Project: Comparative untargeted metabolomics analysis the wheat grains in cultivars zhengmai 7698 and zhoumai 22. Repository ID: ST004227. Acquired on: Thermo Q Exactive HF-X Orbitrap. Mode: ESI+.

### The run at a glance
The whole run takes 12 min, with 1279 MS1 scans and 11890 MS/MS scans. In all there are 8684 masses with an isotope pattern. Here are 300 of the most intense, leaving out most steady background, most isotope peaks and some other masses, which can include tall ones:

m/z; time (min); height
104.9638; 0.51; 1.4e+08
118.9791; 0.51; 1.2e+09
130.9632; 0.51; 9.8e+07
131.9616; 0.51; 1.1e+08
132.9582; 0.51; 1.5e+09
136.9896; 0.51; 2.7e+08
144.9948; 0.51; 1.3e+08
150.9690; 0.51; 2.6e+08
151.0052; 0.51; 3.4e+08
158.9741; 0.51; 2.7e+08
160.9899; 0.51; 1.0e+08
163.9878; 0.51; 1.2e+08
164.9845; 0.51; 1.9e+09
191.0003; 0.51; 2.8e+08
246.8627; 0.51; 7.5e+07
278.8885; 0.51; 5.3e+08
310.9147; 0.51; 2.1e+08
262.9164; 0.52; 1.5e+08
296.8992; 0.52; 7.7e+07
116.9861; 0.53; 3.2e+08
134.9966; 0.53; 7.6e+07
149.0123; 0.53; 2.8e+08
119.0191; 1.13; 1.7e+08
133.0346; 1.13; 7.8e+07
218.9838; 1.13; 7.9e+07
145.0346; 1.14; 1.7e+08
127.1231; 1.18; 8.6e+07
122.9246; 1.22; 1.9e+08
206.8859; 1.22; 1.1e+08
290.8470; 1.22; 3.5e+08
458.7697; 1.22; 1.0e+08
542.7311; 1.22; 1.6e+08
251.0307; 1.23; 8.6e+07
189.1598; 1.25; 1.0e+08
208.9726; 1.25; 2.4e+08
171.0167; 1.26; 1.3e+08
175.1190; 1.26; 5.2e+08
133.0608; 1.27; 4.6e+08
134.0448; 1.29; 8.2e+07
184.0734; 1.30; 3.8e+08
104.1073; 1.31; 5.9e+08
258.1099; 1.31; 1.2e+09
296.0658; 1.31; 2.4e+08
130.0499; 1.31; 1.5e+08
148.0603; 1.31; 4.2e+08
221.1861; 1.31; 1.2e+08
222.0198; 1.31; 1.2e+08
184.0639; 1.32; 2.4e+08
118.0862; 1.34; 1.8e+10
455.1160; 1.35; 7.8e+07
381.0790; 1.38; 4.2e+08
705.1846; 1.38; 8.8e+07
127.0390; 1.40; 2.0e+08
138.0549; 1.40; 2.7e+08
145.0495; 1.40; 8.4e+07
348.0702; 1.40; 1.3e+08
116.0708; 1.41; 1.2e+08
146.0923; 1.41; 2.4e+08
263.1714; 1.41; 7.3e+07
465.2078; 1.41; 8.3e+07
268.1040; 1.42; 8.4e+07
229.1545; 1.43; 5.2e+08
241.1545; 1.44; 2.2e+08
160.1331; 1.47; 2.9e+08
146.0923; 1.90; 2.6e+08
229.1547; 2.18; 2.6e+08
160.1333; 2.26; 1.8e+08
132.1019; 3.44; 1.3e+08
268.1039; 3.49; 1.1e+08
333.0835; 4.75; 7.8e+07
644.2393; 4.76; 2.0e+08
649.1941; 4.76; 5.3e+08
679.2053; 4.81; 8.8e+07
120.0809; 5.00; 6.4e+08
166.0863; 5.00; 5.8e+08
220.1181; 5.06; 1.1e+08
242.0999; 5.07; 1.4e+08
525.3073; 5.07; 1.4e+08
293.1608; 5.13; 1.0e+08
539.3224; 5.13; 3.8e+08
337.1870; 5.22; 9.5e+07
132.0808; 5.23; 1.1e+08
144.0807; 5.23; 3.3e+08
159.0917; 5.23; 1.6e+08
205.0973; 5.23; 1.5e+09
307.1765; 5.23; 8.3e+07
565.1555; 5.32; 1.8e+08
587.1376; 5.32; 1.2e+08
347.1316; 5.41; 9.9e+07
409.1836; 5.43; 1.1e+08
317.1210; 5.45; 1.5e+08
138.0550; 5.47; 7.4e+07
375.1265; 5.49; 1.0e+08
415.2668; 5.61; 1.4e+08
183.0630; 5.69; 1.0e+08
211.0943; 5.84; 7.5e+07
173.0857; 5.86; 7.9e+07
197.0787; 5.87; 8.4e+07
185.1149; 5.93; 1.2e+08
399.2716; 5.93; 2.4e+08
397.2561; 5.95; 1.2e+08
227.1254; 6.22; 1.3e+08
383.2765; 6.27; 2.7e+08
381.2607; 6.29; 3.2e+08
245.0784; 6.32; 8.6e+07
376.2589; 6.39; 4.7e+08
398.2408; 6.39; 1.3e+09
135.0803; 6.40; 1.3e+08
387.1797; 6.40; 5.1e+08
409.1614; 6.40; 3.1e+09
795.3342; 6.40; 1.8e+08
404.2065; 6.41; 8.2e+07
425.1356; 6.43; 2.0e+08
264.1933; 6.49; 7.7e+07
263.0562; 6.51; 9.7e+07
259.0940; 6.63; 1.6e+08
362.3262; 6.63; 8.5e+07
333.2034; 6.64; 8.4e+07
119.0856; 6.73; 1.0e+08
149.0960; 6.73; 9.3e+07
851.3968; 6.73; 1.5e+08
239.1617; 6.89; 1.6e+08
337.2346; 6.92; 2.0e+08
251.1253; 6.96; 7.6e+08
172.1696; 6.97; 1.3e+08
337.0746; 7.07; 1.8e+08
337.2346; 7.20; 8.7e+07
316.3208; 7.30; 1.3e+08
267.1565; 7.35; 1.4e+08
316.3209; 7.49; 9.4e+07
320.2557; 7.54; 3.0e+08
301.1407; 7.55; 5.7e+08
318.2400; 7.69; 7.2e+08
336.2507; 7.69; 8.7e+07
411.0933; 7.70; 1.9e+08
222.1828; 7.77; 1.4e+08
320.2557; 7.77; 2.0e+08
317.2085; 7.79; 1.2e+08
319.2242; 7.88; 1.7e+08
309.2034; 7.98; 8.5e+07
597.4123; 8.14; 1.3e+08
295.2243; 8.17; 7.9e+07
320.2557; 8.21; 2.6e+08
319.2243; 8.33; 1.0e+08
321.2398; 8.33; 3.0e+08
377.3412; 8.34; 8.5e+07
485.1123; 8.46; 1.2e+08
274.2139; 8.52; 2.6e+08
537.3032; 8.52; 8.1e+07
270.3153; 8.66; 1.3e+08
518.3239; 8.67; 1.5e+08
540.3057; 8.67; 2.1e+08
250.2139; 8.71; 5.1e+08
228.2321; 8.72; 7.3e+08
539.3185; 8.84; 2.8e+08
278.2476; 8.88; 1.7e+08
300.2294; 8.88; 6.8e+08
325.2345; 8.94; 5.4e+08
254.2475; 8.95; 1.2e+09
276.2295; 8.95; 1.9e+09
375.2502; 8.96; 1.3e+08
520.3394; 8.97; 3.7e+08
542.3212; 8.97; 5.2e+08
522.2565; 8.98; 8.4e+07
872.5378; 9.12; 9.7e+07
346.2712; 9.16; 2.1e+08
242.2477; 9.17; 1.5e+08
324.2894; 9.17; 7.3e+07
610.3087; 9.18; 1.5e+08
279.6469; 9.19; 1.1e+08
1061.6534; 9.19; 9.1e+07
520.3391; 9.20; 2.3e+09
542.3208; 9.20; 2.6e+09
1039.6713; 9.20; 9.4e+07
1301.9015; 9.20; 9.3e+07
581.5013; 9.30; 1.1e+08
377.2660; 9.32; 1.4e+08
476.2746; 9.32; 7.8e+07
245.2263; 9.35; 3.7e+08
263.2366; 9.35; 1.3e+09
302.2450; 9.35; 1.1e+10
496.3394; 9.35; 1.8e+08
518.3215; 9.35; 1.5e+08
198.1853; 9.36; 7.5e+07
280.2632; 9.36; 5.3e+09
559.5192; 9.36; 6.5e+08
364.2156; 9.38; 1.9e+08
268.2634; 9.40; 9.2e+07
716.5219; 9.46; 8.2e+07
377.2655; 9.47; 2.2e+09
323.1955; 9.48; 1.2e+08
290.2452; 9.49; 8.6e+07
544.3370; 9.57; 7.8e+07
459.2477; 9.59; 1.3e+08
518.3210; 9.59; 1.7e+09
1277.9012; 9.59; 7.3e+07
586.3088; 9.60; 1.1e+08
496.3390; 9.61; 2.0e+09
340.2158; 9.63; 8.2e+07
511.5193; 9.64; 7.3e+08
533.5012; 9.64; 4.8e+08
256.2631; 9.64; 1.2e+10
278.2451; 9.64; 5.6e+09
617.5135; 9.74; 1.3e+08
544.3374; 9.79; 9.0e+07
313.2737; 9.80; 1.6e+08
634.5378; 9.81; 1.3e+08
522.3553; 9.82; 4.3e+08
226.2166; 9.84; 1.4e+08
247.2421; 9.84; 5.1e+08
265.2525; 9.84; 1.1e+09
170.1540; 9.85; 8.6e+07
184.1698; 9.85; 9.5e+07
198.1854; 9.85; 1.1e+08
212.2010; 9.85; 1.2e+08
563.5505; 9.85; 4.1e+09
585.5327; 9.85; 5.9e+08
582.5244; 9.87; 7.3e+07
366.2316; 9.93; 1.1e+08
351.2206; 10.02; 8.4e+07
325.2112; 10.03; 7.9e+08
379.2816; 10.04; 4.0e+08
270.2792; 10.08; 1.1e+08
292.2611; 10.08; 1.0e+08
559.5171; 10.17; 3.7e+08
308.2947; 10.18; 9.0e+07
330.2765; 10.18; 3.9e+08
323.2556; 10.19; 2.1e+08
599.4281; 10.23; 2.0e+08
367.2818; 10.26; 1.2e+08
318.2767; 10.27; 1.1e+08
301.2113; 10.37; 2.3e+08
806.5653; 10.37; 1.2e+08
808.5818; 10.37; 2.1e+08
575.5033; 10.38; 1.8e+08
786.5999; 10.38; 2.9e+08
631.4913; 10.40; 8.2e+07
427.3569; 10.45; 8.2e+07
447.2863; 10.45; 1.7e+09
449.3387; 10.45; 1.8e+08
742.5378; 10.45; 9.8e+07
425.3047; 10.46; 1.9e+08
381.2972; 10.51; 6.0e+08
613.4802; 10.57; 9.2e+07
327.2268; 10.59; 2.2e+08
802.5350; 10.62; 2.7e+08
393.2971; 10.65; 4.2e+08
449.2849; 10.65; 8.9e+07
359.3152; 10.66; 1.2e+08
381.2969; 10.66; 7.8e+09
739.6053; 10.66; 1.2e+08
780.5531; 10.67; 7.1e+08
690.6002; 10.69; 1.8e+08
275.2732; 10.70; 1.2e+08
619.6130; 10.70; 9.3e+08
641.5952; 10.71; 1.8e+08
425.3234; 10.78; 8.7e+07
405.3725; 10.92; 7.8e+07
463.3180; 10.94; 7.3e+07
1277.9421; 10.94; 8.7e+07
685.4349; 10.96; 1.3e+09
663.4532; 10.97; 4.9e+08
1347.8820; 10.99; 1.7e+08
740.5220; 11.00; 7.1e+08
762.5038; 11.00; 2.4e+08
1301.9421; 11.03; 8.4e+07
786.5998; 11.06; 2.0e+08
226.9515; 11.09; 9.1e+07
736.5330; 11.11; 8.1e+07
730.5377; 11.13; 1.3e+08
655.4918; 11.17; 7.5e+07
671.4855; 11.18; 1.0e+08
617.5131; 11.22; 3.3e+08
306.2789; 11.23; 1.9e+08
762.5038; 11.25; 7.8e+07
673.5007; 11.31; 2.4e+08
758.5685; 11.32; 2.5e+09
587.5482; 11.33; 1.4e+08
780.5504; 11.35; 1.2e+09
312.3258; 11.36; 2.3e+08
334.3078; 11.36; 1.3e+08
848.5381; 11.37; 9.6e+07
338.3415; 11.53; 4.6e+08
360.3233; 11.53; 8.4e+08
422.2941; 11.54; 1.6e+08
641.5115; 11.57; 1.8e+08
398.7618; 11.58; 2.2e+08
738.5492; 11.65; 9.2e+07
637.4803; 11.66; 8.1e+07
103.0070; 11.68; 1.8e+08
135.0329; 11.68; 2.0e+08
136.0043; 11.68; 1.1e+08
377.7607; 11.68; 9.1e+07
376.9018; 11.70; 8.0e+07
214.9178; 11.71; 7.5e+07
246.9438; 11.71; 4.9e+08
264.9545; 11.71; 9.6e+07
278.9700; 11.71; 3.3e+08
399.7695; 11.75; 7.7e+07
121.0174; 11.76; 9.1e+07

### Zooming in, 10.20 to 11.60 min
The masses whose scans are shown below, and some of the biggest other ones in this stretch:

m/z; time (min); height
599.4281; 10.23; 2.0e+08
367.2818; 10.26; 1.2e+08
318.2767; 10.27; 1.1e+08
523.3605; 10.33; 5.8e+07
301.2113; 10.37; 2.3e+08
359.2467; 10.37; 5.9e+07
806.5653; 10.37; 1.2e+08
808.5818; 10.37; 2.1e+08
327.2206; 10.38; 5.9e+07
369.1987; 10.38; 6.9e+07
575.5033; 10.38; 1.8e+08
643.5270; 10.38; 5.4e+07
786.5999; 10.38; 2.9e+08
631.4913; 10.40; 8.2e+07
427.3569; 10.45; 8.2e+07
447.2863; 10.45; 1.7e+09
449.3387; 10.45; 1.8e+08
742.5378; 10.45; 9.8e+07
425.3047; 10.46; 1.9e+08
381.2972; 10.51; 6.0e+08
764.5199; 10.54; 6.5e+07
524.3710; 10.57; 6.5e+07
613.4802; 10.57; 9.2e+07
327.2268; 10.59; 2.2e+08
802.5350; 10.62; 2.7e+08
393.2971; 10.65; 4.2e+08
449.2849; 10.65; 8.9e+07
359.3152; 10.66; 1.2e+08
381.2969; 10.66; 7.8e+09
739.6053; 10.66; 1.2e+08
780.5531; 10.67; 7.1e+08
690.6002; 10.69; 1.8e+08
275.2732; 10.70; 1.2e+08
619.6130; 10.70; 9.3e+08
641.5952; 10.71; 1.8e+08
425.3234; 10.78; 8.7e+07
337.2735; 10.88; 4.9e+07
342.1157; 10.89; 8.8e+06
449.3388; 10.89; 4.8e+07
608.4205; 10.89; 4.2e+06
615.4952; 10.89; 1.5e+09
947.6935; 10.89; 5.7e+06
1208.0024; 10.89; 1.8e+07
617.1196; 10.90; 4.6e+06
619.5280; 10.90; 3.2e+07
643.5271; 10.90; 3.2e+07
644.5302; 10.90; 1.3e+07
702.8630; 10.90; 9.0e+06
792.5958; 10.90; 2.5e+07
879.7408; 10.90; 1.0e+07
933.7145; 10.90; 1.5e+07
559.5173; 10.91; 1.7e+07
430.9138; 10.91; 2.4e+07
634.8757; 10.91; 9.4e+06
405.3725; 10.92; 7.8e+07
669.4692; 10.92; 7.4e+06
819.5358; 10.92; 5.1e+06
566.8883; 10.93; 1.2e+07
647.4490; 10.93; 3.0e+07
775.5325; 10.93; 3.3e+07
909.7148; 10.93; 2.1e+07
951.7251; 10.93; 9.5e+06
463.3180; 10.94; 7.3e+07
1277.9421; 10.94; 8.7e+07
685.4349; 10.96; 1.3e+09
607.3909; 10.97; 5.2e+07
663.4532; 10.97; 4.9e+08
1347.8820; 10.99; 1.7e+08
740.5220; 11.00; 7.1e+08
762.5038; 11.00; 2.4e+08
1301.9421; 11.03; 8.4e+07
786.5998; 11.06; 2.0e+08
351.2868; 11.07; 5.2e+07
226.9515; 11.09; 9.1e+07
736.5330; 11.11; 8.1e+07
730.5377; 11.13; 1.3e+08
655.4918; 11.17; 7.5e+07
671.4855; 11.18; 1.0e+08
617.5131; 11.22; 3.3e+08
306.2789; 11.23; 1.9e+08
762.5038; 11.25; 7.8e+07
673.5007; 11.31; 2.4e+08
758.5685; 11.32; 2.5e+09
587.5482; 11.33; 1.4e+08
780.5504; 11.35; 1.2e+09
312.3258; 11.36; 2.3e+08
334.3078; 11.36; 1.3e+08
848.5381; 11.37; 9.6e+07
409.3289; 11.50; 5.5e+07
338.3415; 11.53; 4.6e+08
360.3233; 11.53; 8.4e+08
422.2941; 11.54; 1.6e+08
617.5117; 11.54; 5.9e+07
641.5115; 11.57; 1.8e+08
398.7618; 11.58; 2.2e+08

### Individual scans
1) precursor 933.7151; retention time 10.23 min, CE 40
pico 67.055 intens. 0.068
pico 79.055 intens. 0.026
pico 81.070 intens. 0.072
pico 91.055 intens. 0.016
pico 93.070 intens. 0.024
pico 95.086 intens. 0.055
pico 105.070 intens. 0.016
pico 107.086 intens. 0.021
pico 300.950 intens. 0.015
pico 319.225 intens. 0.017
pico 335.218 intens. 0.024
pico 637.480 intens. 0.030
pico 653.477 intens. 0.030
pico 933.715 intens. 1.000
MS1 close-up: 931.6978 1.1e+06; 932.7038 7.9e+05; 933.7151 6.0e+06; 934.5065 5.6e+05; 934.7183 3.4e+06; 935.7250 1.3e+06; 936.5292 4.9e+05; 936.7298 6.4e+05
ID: Ion formula probably C57H98NaO8+.

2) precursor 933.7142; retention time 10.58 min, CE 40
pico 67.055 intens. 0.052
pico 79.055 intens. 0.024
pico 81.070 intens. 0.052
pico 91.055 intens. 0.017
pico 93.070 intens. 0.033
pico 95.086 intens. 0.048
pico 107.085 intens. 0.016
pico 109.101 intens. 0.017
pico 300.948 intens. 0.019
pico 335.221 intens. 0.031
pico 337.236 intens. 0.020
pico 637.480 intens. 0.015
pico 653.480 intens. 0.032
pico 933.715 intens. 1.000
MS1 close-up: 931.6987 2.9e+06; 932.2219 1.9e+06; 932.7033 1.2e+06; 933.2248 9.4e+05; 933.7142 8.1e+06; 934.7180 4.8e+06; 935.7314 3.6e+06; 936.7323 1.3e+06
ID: Ion formula probably C57H98NaO8+.

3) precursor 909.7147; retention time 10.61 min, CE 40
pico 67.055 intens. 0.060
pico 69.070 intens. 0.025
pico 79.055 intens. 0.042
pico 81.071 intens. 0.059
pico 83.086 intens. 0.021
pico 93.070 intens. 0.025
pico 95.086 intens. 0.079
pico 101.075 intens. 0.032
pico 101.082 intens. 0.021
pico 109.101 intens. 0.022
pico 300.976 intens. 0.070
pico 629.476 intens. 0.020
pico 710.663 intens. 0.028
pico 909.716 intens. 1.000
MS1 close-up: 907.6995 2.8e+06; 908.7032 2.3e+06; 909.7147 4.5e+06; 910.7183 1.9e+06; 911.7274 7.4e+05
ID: Ion formula probably C55H98NaO8+.

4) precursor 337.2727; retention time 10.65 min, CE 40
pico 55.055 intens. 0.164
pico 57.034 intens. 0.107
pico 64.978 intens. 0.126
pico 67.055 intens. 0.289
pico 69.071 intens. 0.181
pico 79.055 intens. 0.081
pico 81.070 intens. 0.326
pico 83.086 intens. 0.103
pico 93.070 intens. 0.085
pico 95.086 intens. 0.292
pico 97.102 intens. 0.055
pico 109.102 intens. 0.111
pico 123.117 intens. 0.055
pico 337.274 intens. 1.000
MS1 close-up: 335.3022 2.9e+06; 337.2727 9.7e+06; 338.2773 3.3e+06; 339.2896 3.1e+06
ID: Probably MG 18:2, C21H38O4, as [M+H-H2O]+.

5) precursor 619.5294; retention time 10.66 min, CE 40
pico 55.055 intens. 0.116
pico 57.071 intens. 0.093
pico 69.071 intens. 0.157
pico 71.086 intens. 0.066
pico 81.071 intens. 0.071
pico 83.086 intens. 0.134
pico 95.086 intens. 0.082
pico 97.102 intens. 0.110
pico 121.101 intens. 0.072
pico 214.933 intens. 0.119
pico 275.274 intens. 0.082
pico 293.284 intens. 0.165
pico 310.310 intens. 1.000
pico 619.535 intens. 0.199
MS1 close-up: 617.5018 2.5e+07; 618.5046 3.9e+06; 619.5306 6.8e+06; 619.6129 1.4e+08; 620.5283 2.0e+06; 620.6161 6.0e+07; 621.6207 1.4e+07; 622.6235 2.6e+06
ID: Ion formula probably C39H71O5+. This ion alone may not settle the call. Some main peaks are unassigned, so the spectrum may be mixed. The spectrum may be mixed.

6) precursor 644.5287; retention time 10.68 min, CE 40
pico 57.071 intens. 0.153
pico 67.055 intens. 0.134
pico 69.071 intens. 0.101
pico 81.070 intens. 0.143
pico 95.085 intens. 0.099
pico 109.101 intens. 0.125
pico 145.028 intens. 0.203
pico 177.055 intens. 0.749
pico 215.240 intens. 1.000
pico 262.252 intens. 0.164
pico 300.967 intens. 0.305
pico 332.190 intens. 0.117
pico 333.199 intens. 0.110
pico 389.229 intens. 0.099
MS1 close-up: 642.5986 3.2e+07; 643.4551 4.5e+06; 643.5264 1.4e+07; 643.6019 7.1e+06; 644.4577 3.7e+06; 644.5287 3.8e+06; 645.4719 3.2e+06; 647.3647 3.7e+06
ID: Ion formula probably C39H72NaO5+. The selected precursor is its M+1 isotope peak.

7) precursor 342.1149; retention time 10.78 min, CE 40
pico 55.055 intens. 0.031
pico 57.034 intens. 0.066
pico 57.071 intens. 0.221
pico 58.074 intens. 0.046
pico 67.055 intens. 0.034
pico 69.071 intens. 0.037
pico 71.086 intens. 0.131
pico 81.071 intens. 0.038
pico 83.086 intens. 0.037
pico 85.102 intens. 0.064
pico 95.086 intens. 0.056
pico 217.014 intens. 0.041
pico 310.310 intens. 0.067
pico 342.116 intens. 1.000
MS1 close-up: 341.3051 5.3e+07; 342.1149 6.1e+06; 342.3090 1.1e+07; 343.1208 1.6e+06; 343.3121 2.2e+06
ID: Low-mass fragments fit 95.086 C7H11+, 85.102 C6H13+, 71.086 C5H11+, 57.071 C4H9+, 57.034 C3H5O+. No confident formula. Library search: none. The spectrum may be mixed.

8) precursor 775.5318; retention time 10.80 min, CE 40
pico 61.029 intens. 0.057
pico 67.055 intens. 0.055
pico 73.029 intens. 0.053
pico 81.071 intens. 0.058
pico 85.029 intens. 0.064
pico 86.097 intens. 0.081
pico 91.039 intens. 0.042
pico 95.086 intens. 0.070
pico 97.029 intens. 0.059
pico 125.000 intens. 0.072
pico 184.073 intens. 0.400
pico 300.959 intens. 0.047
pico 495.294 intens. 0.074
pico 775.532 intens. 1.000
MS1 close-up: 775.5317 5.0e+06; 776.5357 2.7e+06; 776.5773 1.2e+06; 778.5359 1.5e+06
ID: Low-mass fragments fit 97.029 C5H5O2+, 95.086 C7H11+, 86.097 C5H12N+, 85.029 C4H5O2+, 81.071 C6H9+. No confident formula. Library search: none.

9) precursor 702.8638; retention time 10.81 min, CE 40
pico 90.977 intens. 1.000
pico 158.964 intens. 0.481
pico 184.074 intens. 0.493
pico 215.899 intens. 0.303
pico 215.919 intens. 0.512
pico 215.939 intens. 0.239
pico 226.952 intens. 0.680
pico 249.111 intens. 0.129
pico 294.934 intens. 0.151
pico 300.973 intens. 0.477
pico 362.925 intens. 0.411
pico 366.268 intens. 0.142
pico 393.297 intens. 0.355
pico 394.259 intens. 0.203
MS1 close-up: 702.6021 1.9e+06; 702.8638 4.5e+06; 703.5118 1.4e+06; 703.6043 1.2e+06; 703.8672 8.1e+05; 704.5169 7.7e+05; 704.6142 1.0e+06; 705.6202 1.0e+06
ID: Reads as salt cluster ion. This scan alone may not settle the call.

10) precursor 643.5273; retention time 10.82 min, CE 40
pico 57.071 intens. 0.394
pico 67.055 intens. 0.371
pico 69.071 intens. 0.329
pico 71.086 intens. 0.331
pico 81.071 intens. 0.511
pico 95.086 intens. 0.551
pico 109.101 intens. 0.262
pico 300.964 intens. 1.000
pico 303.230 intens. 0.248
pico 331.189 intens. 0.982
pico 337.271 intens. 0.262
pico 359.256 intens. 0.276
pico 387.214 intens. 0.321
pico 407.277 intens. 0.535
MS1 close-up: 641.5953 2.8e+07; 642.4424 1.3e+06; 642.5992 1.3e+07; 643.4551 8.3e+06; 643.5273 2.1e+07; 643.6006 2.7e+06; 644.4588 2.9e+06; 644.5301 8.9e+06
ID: The ion is C39H72NaO5+. This scan alone may not settle the call.

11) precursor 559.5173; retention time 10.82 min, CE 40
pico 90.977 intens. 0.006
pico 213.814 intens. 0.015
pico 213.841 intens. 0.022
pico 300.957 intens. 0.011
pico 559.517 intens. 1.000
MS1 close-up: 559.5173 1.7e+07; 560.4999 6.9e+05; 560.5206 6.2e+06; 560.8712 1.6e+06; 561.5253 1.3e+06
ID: Reads as inorganic or metal-containing ion.

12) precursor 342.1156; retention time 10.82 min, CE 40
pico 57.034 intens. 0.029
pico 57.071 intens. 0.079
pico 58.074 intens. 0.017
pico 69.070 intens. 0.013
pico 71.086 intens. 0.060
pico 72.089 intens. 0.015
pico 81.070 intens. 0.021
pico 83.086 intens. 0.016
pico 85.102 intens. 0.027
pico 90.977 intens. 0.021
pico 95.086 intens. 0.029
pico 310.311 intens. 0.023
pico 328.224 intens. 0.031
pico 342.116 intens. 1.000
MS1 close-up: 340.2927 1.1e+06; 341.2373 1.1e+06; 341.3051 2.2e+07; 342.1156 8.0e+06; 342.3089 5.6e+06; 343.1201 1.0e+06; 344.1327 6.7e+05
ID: Low-mass fragments fit 95.086 C7H11+, 85.102 C6H13+, 71.086 C5H11+, 57.071 C4H9+, 57.034 C3H5O+. No confident formula. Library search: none.

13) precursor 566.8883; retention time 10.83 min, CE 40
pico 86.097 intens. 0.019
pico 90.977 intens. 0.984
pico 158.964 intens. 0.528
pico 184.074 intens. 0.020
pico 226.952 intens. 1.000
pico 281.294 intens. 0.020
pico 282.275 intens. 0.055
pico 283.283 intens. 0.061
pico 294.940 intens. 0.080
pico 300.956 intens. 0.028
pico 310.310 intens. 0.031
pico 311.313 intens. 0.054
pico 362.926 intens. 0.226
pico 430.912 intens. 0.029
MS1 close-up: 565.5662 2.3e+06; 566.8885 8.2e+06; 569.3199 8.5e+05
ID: Reads as salt cluster ion.

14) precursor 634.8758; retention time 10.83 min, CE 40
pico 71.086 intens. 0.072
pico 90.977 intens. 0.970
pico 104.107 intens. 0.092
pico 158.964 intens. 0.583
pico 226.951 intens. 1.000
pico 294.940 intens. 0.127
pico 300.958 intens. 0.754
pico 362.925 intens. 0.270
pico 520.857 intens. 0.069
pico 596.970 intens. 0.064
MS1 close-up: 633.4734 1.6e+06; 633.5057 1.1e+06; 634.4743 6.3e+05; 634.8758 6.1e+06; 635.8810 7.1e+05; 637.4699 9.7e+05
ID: Reads as salt cluster ion.

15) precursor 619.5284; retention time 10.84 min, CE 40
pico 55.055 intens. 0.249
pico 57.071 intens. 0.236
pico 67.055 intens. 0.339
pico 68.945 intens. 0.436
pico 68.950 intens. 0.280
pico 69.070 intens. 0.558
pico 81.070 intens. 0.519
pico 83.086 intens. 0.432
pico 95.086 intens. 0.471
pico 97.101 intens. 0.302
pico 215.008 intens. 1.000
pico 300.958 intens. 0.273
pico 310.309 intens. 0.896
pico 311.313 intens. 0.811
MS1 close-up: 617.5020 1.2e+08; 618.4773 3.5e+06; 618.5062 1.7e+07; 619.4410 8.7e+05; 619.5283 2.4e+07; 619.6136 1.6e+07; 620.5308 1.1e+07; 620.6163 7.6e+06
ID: Ion formula probably C39H71O5+. This scan alone may not settle the call.

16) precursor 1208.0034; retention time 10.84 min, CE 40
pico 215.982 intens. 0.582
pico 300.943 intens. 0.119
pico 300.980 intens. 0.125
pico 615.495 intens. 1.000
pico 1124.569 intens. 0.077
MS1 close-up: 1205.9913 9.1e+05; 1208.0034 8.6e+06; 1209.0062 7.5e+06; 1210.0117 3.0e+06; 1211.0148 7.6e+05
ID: Ion formula probably C74H136NaO10+. This ion alone may not settle the call. Some main peaks are unassigned, so the spectrum may be mixed.

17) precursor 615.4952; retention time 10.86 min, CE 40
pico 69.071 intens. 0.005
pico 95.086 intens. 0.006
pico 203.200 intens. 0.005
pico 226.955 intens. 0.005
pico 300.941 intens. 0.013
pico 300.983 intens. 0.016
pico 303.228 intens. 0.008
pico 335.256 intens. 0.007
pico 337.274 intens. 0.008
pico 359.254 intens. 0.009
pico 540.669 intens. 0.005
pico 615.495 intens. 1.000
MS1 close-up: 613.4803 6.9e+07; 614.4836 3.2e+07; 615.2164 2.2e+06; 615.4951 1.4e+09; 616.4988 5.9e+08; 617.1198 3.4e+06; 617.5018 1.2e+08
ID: The ion is C37H68NaO5+. This scan alone may not settle the call.

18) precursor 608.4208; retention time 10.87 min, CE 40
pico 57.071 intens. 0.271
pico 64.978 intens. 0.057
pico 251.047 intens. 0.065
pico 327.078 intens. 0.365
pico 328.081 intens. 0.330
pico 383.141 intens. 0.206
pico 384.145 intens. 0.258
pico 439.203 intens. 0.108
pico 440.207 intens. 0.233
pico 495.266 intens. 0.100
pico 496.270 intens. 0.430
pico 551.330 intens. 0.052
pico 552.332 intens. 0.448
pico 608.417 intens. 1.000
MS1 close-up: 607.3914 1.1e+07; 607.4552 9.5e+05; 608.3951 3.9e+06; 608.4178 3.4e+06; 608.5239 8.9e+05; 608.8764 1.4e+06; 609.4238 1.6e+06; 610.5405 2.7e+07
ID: Low-mass fragments fit 57.071 C4H9+. No confident formula. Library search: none. The spectrum may be mixed.

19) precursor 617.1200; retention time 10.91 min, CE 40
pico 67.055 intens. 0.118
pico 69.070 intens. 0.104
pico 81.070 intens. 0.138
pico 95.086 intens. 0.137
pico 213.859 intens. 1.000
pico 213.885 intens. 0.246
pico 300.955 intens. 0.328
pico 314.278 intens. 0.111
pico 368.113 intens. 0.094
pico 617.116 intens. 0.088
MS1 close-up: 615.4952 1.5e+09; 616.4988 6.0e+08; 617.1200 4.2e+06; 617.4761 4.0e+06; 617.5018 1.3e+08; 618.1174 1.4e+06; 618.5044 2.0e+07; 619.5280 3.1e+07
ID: Low-mass fragments fit 95.086 C7H11+, 81.070 C6H9+, 69.070 C5H9+, 67.055 C5H7+. No confident formula. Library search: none. The spectrum may be mixed.

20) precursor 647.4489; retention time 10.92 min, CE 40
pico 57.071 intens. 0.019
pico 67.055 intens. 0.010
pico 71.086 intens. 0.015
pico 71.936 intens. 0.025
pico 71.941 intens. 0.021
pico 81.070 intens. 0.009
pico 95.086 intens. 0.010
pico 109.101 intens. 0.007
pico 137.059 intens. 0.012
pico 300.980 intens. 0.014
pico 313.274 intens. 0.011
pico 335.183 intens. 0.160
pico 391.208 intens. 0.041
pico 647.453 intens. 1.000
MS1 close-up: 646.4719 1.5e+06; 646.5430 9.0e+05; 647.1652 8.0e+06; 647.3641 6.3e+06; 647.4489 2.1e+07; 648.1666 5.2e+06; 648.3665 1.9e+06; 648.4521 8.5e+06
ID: C36H64NaO8+; most likely C36H64O8 as [M+Na]+. No structure assigned.

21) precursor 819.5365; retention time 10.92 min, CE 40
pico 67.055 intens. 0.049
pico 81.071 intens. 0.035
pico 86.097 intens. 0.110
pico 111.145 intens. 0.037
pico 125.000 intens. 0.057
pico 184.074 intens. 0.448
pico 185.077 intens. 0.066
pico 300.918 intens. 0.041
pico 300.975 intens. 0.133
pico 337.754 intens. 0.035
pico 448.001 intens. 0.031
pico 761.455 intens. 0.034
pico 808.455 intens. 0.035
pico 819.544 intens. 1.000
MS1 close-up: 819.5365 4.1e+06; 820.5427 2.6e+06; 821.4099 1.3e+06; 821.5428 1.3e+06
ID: Low-mass fragments fit 86.097 C5H12N+, 81.071 C6H9+, 67.055 C5H7+. No confident formula. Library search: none.

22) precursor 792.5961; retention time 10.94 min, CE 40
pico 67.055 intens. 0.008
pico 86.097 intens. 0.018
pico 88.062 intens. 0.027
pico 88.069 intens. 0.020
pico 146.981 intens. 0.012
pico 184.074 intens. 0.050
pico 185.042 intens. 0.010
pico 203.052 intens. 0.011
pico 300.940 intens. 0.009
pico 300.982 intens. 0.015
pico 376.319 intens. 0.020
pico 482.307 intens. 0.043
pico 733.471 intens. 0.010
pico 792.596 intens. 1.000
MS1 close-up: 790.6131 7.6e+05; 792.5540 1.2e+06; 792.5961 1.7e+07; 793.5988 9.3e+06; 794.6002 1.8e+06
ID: Low-mass fragments fit 86.097 C5H12N+, 67.055 C5H7+. No confident formula. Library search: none.

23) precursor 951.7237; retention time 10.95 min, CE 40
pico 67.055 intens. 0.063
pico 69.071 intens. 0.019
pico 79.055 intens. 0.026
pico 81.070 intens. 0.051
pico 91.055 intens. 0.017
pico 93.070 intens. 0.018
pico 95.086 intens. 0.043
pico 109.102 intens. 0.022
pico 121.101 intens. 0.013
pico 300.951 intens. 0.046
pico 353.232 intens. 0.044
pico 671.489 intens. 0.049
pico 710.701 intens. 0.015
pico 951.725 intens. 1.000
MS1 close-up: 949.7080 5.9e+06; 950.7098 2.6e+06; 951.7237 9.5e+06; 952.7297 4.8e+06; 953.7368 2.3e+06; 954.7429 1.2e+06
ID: Ion formula probably C57H100NaO9+.

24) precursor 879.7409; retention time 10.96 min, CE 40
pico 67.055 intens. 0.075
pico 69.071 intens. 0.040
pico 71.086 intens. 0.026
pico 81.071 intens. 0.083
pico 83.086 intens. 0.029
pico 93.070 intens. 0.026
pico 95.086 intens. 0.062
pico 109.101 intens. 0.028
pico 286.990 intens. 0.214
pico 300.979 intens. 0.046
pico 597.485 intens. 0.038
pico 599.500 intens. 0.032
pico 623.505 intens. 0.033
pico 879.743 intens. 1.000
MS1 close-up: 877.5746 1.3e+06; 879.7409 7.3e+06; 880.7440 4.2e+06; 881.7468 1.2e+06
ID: Fragment formulas: 81.071 C6H9+, 67.055 C5H7+. The ion is C55H100NaO6+. Likely class: Glycerolipids.

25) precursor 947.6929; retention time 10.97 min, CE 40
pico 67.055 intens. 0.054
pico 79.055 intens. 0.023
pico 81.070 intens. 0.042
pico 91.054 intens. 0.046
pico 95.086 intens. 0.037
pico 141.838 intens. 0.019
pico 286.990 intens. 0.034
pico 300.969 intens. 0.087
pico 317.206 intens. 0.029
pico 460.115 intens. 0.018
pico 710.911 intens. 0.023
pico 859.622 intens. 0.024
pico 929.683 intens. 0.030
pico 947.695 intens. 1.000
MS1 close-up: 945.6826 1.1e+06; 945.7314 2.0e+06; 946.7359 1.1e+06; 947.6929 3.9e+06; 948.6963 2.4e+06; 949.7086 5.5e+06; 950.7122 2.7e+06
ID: Mass differences fit H2O to 929.683. Low-mass fragments fit 95.086 C7H11+, 91.054 C7H7+, 81.070 C6H9+, 79.055 C6H7+, 67.055 C5H7+. Possible markers: 91.054 (benzyl or tropylium). No confident formula. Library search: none.

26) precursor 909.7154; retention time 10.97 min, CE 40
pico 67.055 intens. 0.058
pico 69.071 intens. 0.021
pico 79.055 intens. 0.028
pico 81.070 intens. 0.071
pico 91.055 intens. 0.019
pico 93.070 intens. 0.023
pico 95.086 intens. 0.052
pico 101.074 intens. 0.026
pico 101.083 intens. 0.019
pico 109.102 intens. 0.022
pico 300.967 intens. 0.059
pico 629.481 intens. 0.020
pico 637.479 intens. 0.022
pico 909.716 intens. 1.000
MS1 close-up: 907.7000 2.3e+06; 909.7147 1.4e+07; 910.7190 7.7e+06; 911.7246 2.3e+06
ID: Ion formula probably C55H98NaO8+.

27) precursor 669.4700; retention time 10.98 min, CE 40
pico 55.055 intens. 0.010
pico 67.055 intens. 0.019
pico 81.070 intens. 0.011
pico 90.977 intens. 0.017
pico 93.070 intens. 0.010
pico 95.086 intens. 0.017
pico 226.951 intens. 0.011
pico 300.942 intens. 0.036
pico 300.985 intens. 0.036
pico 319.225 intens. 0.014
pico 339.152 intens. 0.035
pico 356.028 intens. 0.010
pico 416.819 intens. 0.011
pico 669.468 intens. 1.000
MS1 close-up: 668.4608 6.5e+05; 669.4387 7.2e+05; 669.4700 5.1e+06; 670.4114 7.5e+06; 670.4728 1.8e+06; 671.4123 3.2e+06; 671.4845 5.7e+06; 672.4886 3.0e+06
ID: Ion formula probably C39H66NaO7+. The call may need more than this one scan.

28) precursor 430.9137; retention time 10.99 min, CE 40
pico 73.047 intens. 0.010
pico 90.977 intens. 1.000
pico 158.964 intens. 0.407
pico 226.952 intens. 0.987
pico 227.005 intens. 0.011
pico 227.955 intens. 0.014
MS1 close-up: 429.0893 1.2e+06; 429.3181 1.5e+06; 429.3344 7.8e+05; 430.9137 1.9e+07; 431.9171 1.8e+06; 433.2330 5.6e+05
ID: Reads as salt cluster ion.

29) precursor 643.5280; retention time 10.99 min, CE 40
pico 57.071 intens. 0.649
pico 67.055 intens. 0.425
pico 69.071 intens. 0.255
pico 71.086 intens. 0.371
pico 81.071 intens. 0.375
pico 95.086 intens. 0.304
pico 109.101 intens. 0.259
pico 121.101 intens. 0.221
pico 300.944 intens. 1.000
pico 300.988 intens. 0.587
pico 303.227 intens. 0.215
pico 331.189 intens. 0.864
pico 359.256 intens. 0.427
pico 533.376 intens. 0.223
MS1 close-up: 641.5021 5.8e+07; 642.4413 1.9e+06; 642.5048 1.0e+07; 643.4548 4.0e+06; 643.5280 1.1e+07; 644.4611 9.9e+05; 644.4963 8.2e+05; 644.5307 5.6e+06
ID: Low-mass fragments fit 95.086 C7H11+, 81.071 C6H9+, 71.086 C5H11+, 67.055 C5H7+, 57.071 C4H9+. No confident formula. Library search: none.

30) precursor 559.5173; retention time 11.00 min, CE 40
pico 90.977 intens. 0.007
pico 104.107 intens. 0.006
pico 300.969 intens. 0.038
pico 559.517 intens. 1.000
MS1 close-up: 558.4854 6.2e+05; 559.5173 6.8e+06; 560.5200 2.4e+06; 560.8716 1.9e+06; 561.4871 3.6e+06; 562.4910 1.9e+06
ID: Reads as inorganic or metal-containing ion. This scan alone may not settle the call.

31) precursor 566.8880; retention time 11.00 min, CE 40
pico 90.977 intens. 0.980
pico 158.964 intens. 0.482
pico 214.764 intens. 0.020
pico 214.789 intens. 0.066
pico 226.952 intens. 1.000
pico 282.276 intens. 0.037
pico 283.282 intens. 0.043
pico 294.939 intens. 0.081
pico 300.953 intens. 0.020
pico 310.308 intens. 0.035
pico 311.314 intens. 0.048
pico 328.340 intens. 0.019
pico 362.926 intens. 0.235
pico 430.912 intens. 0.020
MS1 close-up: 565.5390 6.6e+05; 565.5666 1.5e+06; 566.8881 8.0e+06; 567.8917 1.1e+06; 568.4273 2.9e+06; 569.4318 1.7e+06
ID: Reads as salt cluster ion.

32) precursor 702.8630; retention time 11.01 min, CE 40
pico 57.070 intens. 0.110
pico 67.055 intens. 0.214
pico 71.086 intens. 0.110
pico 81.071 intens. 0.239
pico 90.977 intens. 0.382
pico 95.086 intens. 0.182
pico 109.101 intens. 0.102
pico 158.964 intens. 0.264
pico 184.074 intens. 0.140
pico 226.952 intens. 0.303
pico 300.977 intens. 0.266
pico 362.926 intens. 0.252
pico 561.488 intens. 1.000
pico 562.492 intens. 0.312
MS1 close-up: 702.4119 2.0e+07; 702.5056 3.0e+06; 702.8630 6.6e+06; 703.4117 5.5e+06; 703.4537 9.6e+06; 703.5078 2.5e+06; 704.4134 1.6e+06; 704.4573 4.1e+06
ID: Reads as salt cluster ion. This scan alone may not settle the call. The spectrum may be mixed.

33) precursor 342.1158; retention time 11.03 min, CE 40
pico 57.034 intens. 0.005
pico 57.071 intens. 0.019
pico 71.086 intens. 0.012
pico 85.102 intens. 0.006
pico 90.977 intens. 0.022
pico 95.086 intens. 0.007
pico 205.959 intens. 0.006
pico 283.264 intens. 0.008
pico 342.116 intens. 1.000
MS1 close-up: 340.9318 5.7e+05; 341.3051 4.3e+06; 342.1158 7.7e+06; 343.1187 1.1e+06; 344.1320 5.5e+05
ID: Low-mass fragments fit 95.086 C7H11+, 85.102 C6H13+, 71.086 C5H11+, 57.071 C4H9+, 57.034 C3H5O+. No confident formula. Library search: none.

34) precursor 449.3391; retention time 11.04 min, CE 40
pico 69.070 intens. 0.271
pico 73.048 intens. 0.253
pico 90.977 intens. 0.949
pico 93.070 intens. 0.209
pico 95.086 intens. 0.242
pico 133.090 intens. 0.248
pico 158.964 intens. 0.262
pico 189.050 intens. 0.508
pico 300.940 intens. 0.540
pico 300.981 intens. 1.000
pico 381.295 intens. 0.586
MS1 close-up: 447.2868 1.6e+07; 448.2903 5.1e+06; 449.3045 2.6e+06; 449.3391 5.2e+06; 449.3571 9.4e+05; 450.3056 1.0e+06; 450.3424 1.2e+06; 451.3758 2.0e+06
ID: The ion is C29H46NaO2+. This ion alone may not settle the call.

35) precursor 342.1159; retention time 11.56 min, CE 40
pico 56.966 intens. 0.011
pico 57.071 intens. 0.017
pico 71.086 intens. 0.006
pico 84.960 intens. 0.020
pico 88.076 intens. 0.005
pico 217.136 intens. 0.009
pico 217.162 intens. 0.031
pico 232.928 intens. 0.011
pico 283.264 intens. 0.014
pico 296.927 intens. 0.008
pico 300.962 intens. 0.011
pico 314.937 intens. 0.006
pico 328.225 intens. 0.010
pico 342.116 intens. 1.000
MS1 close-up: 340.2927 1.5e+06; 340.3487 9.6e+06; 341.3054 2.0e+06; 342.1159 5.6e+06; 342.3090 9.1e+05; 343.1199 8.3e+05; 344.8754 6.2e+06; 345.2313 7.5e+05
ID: Low-mass fragments fit 88.076 C4H10NO+, 71.086 C5H11+, 57.071 C4H9+. No confident formula. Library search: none.

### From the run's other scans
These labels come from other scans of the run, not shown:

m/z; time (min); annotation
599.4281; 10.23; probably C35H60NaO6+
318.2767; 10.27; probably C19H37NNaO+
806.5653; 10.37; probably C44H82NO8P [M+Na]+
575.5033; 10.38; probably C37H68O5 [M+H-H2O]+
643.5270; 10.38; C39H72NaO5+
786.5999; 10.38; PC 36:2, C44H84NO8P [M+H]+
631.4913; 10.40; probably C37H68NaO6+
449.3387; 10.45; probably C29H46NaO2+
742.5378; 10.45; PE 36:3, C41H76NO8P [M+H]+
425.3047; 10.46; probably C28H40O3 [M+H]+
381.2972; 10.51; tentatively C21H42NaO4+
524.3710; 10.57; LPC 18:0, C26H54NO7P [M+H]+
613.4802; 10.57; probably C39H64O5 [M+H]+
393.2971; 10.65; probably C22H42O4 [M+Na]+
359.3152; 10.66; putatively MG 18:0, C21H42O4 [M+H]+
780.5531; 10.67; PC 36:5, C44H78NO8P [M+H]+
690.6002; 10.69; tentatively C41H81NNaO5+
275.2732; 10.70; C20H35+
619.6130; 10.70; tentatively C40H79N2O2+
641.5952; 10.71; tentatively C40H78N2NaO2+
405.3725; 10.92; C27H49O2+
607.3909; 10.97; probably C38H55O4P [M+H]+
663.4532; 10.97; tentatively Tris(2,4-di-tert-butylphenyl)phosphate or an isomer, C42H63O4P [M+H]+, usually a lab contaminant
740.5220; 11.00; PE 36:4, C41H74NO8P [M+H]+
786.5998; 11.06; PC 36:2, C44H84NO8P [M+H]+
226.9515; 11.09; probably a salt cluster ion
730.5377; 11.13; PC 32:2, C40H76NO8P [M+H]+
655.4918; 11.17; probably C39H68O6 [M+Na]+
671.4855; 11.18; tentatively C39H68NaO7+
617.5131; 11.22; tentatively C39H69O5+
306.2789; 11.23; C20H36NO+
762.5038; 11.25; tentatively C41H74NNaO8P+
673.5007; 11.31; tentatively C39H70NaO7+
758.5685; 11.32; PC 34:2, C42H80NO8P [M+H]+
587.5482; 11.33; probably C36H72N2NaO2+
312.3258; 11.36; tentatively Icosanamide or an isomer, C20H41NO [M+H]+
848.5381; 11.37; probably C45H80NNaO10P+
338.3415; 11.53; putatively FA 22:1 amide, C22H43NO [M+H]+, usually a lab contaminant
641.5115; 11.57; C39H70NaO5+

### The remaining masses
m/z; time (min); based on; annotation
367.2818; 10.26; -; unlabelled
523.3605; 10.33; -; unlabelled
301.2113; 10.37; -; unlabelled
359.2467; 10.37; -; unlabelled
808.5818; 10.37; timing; probably [M+Na]+ of the molecule that gives 786.5999 (PC 36:2)
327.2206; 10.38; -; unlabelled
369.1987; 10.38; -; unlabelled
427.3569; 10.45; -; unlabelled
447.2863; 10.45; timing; probably [M+Na]+ of the molecule that gives 425.3047 (C28H40O3)
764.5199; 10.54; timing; probably [M+Na]+ of the molecule that gives 742.5378 (PE 36:3)
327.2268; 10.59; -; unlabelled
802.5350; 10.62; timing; probably [M+Na]+ of the molecule that gives 780.5531 (PC 36:5)
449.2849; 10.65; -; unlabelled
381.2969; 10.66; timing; probably [M+Na]+ of the molecule that gives 359.3152 (putatively MG 18:0)
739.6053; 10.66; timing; probably [2M+Na]+ of the molecule that gives 359.3152 (putatively MG 18:0)
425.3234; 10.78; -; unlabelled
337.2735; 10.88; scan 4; likely MG 18:2, C21H38O4 [M+H-H2O]+
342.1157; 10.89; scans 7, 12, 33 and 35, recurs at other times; unlabelled (perhaps background, or a peak's tail)
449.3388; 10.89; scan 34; probably C29H46NaO2+
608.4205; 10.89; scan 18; unlabelled
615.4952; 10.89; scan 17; probably C37H68NaO5+
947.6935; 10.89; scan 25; unlabelled
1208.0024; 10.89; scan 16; tentatively C74H136NaO10+ (the spectrum may be mixed)
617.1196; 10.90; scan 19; unlabelled
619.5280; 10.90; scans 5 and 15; tentatively C39H71O5+ (the spectrum may be mixed)
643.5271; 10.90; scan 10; probably C39H72NaO5+
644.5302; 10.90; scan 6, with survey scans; probably an isotope peak of 643.5271
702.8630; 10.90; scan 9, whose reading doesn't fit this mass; unlabelled
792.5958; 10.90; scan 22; unlabelled
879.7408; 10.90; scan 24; C55H100NaO6+
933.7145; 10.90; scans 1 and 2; tentatively C57H98NaO8+
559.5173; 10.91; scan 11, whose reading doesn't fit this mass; unlabelled
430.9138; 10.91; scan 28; probably a salt cluster ion
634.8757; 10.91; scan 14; probably a salt cluster ion
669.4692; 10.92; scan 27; tentatively C39H66NaO7+
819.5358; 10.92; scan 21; unlabelled
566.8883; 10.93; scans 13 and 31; probably a salt cluster ion
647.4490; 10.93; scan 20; probably C36H64O8 [M+Na]+
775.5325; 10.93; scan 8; unlabelled
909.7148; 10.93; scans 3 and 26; tentatively C55H98NaO8+
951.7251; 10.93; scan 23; tentatively C57H100NaO9+
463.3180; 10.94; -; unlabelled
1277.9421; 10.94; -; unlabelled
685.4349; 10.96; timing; probably [M+Na]+ of the molecule that gives 663.4532 (tentatively Tris(2,4-di-tert-butylphenyl)phosphate or an isomer), usually a lab contaminant
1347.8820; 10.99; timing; probably [2M+Na]+ of the molecule that gives 663.4532 (tentatively Tris(2,4-di-tert-butylphenyl)phosphate or an isomer), usually a lab contaminant
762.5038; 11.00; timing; probably [M+Na]+ of the molecule that gives 740.5220 (PE 36:4)
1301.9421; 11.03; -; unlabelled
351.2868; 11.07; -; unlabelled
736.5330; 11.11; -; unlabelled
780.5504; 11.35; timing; probably [M+Na]+ of the molecule that gives 758.5685 (PC 34:2)
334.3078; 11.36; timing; probably [M+Na]+ of the molecule that gives 312.3258 (tentatively Icosanamide or an isomer)
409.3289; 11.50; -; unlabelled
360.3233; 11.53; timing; probably [M+Na]+ of the molecule that gives 338.3415 (putatively FA 22:1 amide), usually a lab contaminant
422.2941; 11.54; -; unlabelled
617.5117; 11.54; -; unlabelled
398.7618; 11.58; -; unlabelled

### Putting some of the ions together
- At 10.38 min, 2 masses probably come from one molecule, PC 36:2 (C44H84NO8P): 786.5999 [M+H]+ and 808.5818 [M+Na]+.
- At 10.45 min, 2 masses probably come from one molecule, PE 36:3 (C41H76NO8P): 742.5378 [M+H]+ and 764.5199 [M+Na]+.
- At 10.46 min, 2 masses probably come from one molecule, C28H40O3: 425.3047 [M+H]+ and 447.2863 [M+Na]+.
- At 10.66 min, 3 masses probably come from one molecule, putatively MG 18:0 (C21H42O4): 359.3152 [M+H]+, 381.2969 [M+Na]+ and 739.6053 [2M+Na]+.
- At 10.67 min, 2 masses probably come from one molecule, PC 36:5 (C44H78NO8P): 780.5531 [M+H]+ and 802.5350 [M+Na]+.
- At 10.97 min, 3 masses probably come from one molecule, tentatively Tris(2,4-di-tert-butylphenyl)phosphate or an isomer (C42H63O4P), usually a lab contaminant: 663.4532 [M+H]+, 685.4349 [M+Na]+ and 1347.8820 [2M+Na]+.
- At 11.00 min, 2 masses probably come from one molecule, PE 36:4 (C41H74NO8P): 740.5220 [M+H]+ and 762.5038 [M+Na]+.
- At 11.32 min, 2 masses probably come from one molecule, PC 34:2 (C42H80NO8P): 758.5685 [M+H]+ and 780.5504 [M+Na]+.
- At 11.36 min, 2 masses probably come from one molecule, tentatively Icosanamide or an isomer (C20H41NO): 312.3258 [M+H]+ and 334.3078 [M+Na]+.
- At 11.53 min, 2 masses probably come from one molecule, putatively FA 22:1 amide (C22H43NO), usually a lab contaminant: 338.3415 [M+H]+ and 360.3233 [M+Na]+.